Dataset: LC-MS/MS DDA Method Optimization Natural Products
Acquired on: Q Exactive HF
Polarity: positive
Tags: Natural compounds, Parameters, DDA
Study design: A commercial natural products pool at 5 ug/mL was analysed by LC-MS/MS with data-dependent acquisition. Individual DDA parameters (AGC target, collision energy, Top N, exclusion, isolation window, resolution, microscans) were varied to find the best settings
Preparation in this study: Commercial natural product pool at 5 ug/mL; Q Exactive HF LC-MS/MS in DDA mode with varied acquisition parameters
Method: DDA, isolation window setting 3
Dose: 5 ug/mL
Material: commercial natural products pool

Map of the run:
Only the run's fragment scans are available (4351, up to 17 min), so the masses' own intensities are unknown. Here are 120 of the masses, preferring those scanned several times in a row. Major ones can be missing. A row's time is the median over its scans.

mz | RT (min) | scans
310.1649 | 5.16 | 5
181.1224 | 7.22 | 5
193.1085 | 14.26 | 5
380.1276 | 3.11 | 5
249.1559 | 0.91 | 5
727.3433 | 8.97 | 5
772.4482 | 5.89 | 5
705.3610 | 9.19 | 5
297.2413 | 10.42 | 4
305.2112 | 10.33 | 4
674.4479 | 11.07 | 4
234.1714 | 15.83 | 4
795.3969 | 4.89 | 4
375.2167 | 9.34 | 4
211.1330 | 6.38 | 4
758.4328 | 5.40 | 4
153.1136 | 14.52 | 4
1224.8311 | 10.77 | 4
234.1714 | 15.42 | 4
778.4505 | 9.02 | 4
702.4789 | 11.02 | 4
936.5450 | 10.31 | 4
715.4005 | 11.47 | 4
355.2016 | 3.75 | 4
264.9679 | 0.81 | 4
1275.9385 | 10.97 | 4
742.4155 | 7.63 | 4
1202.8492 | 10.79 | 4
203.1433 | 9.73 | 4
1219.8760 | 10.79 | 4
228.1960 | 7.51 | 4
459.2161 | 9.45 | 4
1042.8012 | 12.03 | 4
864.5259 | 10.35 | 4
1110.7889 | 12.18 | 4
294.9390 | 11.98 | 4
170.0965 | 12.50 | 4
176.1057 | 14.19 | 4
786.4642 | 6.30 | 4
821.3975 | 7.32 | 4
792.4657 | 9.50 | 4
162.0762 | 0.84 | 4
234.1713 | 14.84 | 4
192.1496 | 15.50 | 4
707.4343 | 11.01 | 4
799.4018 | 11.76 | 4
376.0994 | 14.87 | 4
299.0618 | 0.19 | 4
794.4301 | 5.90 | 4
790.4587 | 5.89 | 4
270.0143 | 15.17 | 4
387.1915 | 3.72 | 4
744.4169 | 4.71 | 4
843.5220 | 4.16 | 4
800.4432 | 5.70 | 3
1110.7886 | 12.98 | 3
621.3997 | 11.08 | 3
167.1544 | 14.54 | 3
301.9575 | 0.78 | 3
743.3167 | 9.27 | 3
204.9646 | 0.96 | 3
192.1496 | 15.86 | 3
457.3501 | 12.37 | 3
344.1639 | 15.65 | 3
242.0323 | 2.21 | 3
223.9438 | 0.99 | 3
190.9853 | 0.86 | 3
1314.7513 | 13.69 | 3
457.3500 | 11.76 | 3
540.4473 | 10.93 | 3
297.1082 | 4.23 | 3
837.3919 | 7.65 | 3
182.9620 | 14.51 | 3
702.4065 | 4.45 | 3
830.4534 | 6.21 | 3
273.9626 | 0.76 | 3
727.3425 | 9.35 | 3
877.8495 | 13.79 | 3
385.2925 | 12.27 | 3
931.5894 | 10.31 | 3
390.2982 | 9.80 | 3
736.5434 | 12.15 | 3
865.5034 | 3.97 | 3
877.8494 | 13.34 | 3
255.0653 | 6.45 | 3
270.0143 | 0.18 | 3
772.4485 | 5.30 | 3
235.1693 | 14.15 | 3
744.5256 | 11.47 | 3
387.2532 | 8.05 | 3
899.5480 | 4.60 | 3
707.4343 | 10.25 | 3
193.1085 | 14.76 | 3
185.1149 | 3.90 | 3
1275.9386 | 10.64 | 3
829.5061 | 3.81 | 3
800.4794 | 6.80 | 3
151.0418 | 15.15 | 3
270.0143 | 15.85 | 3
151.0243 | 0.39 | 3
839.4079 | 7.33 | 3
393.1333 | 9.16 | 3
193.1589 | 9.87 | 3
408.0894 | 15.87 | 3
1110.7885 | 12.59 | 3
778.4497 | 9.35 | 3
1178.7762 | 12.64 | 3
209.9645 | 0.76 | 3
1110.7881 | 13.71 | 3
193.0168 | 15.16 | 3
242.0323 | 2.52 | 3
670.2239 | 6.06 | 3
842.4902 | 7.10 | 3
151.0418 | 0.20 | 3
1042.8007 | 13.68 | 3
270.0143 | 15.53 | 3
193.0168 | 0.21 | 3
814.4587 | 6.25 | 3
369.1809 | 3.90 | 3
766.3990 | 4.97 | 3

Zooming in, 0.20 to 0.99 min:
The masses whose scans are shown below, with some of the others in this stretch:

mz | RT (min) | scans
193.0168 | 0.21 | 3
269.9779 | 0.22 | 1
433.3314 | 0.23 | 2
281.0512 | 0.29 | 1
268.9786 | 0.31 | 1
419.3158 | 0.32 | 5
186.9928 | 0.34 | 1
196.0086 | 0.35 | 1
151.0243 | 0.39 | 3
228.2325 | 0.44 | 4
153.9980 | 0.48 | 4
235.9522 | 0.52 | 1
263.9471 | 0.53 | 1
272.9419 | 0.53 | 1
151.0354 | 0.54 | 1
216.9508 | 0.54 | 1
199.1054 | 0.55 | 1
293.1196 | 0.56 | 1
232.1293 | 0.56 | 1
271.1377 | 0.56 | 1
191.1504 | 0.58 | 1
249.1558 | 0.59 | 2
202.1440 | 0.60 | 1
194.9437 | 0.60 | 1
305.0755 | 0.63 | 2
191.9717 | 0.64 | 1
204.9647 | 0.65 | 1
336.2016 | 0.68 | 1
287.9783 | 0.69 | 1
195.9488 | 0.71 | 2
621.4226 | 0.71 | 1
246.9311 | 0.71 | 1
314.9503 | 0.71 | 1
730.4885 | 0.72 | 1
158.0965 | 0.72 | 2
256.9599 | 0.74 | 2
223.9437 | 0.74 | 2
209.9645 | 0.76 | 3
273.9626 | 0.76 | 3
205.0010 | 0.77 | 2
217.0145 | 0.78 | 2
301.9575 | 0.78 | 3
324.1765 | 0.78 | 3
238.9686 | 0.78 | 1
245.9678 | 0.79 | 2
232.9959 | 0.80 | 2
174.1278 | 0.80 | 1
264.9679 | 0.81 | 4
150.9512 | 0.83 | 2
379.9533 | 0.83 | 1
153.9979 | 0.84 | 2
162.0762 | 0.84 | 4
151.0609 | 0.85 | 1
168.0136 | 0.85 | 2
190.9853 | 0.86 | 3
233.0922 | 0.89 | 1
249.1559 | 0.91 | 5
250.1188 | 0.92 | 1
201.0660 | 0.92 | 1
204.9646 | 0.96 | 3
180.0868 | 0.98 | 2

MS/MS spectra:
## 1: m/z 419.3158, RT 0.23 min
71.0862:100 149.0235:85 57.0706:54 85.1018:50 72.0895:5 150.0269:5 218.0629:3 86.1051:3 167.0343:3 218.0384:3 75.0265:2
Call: Ion C26H43O4+, likely [M+H]+ of C26H42O4; structure open. (p = 0.98). Likely class: Benzene and substituted derivatives.
Peak formulas, by exact mass: 57.0706 = C4H9+; 71.0862 = C5H11+; 85.1018 = C6H13+; 149.0235 = C8H5O3+

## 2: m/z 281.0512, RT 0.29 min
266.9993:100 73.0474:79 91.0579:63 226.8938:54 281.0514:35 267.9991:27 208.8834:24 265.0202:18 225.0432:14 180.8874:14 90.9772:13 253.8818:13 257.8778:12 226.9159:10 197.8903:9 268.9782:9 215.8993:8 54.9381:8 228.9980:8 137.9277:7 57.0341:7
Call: Reads as siloxane background ion. (p = 0.95)

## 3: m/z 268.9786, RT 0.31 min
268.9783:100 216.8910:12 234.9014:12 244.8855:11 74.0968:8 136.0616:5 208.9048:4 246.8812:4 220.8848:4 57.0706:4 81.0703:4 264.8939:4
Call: Reads as inorganic or metal-containing ion. (p = 0.80)

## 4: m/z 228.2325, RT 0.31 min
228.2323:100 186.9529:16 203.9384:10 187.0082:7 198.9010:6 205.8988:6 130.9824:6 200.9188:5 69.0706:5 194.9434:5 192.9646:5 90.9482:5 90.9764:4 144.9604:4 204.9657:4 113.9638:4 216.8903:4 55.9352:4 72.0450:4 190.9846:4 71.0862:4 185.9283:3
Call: Best ion formula, uncertain: C14H30NO+. A better scan would help confirm this.

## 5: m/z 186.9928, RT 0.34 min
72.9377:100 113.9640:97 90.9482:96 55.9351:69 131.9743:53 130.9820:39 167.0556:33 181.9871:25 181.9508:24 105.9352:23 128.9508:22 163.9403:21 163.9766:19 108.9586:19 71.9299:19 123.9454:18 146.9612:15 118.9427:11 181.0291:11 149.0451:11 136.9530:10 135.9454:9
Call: Reads as inorganic or metal-containing ion. (p = 0.80)

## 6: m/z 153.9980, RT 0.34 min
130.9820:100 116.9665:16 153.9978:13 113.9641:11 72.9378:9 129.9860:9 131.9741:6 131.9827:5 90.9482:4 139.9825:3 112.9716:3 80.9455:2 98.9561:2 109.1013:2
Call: Reads as inorganic or metal-containing ion. (p = 0.80)

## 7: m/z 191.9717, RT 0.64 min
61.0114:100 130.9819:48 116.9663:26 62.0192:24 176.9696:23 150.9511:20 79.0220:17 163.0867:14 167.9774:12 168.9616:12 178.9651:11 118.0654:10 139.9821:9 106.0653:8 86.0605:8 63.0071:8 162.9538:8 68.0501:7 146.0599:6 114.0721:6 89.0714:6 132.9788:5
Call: No confident formula. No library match.

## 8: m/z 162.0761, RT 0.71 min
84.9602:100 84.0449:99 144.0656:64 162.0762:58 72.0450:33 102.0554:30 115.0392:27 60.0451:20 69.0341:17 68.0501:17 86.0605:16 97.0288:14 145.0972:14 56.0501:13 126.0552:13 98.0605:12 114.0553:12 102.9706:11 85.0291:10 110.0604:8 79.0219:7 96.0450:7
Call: The ion is C6H12NO4+. (p = 1.00).
Candidates for C6H13NO5 [M+H-H2O]+, with the chance of each: 3-amino-3-deoxy-glucopyranose, NC1C(O)C(O)OC(CO)C1O, p=0.08; Kanosamine, NC(C(O)C=O)C(O)C(O)CO, p=0.05; Glucosamine, NC1C(O)OC(CO)C(O)C1O, p=0.05; 2-amino-3,4,5,6-tetrahydroxyhexanal, NC(C=O)C(O)C(O)C(O)CO, p=0.03; none of these, p=0.79
Peak formulas, by exact mass: 56.0501 = C3H6N+; 60.0451 = C2H6NO+; 68.0501 = C4H6N+; 69.0341 = C4H5O+; 72.0450 = C3H6NO+; 84.0449 = C4H6NO+; 85.0291 = C4H5O2+; 86.0605 = C4H8NO+; 96.0450 = C5H6NO+; 97.0288 = C5H5O2+; 98.0605 = C5H8NO+; 102.0554 = C4H8NO2+; 114.0553 = C5H8NO2+; 115.0392 = C5H7O3+; 126.0552 = C6H8NO2+; 144.0656 = C6H10NO3+; 162.0762 = C6H12NO4+ precursor

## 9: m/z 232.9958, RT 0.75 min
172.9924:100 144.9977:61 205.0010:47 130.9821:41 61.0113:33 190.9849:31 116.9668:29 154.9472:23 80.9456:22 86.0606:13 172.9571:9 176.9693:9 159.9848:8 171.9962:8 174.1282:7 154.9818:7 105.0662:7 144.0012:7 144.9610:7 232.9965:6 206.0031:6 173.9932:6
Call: Reads as inorganic or metal-containing ion. A better scan would help confirm this. (p = 0.78)

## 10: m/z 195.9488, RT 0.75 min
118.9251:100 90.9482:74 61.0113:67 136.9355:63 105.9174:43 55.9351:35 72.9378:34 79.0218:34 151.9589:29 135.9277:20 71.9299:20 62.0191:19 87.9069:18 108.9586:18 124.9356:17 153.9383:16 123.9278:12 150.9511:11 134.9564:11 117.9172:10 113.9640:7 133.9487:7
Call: Reads as inorganic or metal-containing ion. (p = 0.80)

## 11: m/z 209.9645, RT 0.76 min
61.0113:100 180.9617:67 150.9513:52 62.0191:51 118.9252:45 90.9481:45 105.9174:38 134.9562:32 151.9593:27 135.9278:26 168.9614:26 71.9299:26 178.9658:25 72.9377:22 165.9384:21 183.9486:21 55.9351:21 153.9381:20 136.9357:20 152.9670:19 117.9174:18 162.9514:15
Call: Reads as inorganic or metal-containing ion. (p = 0.80)

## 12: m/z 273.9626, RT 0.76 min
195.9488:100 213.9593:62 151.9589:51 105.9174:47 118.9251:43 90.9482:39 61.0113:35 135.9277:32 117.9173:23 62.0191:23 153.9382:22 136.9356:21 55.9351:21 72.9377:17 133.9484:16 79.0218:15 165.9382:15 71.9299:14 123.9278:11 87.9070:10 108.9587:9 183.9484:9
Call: Reads as inorganic or metal-containing ion. (p = 0.80)

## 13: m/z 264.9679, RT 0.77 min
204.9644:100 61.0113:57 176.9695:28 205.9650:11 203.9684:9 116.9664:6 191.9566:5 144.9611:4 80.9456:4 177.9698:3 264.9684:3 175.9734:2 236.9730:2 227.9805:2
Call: Reads as inorganic or metal-containing ion. (p = 0.80)

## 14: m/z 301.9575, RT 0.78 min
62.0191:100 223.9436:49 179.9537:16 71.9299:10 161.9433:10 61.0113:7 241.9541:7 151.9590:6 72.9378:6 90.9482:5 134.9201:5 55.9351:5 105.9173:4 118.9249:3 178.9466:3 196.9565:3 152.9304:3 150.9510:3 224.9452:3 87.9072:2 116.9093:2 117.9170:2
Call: Reads as inorganic or metal-containing ion. (p = 0.80)

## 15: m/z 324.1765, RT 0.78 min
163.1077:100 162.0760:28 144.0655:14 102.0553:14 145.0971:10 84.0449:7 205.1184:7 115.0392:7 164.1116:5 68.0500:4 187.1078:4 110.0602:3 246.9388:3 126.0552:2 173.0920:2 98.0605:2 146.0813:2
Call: Ion C12H26N3O7+, likely [M+H]+ of C12H25N3O7; structure open. (p = 0.99). Likely class: Organooxygen compounds.
Candidates for C12H25N3O7 [M+H]+, with the chance of each: 4-O-(6-Amino-6-deoxy-glucopyranosyl)-2-deoxy-streptamine, NCC1OC(OC2C(N)CC(N)C(O)C2O)C(O)C(O)C1O, p=0.27; Paromamine, NC1CC(N)C(OC2OC(CO)C(O)C(O)C2N)C(O)C1O, p=0.21; Tobramycin, fragment AB or degraded, NC1CC(N)C(OC2OC(CO)C(O)C(N)C2O)C(O)C1O, p=0.10; none of these, p=0.42
Peak formulas, by exact mass: 68.0500 = C4H6N+; 84.0449 = C4H6NO+; 102.0553 = C4H8NO2+; 115.0392 = C5H7O3+; 144.0655 = C6H10NO3+; 145.0971 = C6H13N2O2+; 162.0760 = C6H12NO4+; 163.1077 = C6H15N2O3+; 205.1184 = C8H17N2O4+

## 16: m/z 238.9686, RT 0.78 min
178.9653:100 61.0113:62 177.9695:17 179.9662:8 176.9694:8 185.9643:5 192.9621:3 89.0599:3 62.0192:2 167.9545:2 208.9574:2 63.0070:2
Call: Reads as inorganic or metal-containing ion. (p = 0.80)

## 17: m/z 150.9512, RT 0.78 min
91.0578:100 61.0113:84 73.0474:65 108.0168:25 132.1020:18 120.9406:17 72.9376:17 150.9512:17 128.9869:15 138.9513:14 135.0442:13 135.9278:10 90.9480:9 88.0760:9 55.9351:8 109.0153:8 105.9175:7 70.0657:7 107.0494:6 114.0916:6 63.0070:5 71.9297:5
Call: Neutral losses: CH2O to 120.9406. No confident formula. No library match.

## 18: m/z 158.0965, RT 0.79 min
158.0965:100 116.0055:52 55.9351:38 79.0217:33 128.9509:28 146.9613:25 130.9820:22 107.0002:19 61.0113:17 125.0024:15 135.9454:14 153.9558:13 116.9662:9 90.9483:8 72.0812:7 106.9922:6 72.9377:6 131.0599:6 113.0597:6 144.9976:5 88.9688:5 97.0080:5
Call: No confident formula. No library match.

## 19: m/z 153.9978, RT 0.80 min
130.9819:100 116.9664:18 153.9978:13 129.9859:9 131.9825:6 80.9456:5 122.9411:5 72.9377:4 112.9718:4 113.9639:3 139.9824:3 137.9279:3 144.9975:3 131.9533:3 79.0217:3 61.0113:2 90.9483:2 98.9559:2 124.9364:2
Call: Reads as inorganic or metal-containing ion. (p = 0.80)

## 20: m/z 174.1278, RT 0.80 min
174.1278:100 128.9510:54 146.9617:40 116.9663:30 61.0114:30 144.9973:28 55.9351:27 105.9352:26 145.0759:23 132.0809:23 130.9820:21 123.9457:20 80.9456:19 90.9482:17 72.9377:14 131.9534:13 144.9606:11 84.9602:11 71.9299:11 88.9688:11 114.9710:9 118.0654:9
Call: Best ion formula, uncertain: C12H16N+. A better scan would help confirm this. Much of the strong signal is not assigned to this ion.

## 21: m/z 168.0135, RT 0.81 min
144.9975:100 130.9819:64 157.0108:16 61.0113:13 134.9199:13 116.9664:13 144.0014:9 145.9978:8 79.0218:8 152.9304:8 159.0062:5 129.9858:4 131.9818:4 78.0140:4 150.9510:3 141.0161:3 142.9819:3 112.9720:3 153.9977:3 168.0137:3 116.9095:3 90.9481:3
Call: Reads as inorganic or metal-containing ion. A better scan would help confirm this. (p = 0.78)

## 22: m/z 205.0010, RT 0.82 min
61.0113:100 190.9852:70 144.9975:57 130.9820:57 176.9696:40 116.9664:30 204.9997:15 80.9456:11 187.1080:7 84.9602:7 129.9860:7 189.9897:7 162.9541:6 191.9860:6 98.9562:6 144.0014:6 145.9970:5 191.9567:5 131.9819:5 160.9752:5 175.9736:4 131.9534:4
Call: Reads as inorganic or metal-containing ion. (p = 0.80)

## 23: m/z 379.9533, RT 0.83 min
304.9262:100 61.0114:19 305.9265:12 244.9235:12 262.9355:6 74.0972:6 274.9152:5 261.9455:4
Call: Reads as inorganic or metal-containing ion. (p = 0.80)

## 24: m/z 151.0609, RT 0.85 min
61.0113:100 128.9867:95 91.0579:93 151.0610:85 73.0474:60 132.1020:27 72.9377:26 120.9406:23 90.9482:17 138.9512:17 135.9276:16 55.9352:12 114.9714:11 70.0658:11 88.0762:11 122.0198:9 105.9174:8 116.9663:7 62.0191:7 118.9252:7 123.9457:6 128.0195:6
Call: Fragments with one fitting formula: 88.0762 C4H10NO+. No confident formula. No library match.

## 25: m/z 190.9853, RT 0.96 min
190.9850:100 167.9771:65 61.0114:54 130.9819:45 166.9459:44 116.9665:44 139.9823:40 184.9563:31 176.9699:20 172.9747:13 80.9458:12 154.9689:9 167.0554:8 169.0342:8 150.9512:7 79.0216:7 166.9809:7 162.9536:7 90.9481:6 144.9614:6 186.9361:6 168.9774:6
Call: Reads as inorganic or metal-containing ion. (p = 0.80)

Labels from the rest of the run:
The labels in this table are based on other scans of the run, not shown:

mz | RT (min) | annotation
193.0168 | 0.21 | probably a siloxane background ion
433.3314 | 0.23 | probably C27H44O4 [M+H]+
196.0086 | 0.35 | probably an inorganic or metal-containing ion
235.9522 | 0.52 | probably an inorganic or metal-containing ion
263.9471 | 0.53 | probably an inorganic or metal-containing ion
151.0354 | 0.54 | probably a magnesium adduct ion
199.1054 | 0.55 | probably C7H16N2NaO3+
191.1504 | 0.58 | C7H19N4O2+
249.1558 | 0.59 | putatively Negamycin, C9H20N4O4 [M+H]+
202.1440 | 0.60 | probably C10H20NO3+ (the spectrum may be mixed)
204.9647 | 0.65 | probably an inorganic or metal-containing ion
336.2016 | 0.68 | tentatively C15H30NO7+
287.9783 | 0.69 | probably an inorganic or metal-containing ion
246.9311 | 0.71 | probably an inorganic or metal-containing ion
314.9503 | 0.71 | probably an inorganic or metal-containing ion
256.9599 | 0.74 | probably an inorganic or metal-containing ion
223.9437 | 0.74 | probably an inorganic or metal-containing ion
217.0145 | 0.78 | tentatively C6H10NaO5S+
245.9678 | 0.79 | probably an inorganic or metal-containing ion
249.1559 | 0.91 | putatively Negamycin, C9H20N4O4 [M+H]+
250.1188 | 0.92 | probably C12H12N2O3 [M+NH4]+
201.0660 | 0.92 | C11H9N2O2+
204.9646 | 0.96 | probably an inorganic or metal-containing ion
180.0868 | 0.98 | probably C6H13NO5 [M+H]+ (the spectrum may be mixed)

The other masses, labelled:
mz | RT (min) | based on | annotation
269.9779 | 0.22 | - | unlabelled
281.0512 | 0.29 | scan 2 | probably a siloxane background ion
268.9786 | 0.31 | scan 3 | probably an inorganic or metal-containing ion
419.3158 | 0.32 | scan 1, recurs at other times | probably C26H42O4 [M+H]+ (perhaps background, or a peak's tail)
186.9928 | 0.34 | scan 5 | probably an inorganic or metal-containing ion
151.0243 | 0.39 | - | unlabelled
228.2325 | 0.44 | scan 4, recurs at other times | tentatively C14H30NO+ (perhaps background, or a peak's tail)
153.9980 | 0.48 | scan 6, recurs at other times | probably an inorganic or metal-containing ion (perhaps background, or a peak's tail)
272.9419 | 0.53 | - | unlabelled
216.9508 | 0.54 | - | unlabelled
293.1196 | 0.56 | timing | probably [M+2Na-H]+ of the molecule that gives 249.1558 (putatively Negamycin)
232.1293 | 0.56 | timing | probably [M+H-NH3]+ of the molecule that gives 249.1558 (putatively Negamycin)
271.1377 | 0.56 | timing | probably [M+Na]+ of the molecule that gives 249.1558 (putatively Negamycin)
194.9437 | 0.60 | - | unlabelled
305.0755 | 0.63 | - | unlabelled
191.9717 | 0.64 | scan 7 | unlabelled
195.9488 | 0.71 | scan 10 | probably an inorganic or metal-containing ion
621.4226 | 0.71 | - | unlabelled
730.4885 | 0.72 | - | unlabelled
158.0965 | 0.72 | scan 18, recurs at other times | unlabelled (perhaps background, or a peak's tail)
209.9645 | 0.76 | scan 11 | probably an inorganic or metal-containing ion
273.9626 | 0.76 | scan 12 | probably an inorganic or metal-containing ion
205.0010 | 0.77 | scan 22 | probably an inorganic or metal-containing ion
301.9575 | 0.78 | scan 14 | probably an inorganic or metal-containing ion
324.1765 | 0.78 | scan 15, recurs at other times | probably C12H25N3O7 [M+H]+ (perhaps background, or a peak's tail)
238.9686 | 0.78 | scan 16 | probably an inorganic or metal-containing ion
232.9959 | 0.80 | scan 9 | probably an inorganic or metal-containing ion
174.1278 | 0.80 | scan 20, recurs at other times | tentatively C12H16N+ (the spectrum may be mixed) (perhaps background, or a peak's tail)
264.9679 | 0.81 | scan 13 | probably an inorganic or metal-containing ion
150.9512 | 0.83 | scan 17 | unlabelled
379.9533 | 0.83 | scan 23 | probably an inorganic or metal-containing ion
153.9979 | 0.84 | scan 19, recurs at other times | probably an inorganic or metal-containing ion (perhaps background, or a peak's tail)
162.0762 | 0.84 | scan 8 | C6H12NO4+
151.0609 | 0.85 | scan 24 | unlabelled
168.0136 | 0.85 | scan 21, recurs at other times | probably an inorganic or metal-containing ion (perhaps background, or a peak's tail)
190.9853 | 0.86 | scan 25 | probably an inorganic or metal-containing ion
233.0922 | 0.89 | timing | probably [M+H]+ of the molecule that gives 250.1188 (C12H12N2O3)

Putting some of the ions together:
- At 0.59 min, 4 masses probably come from one molecule, putatively Negamycin (C9H20N4O4): 249.1558 [M+H]+, 271.1377 [M+Na]+, 293.1196 [M+2Na-H]+ and 232.1293 [M+H-NH3]+.
- At 0.92 min, 2 masses probably come from one molecule, C12H12N2O3: 250.1188 [M+NH4]+ and 233.0922 [M+H]+.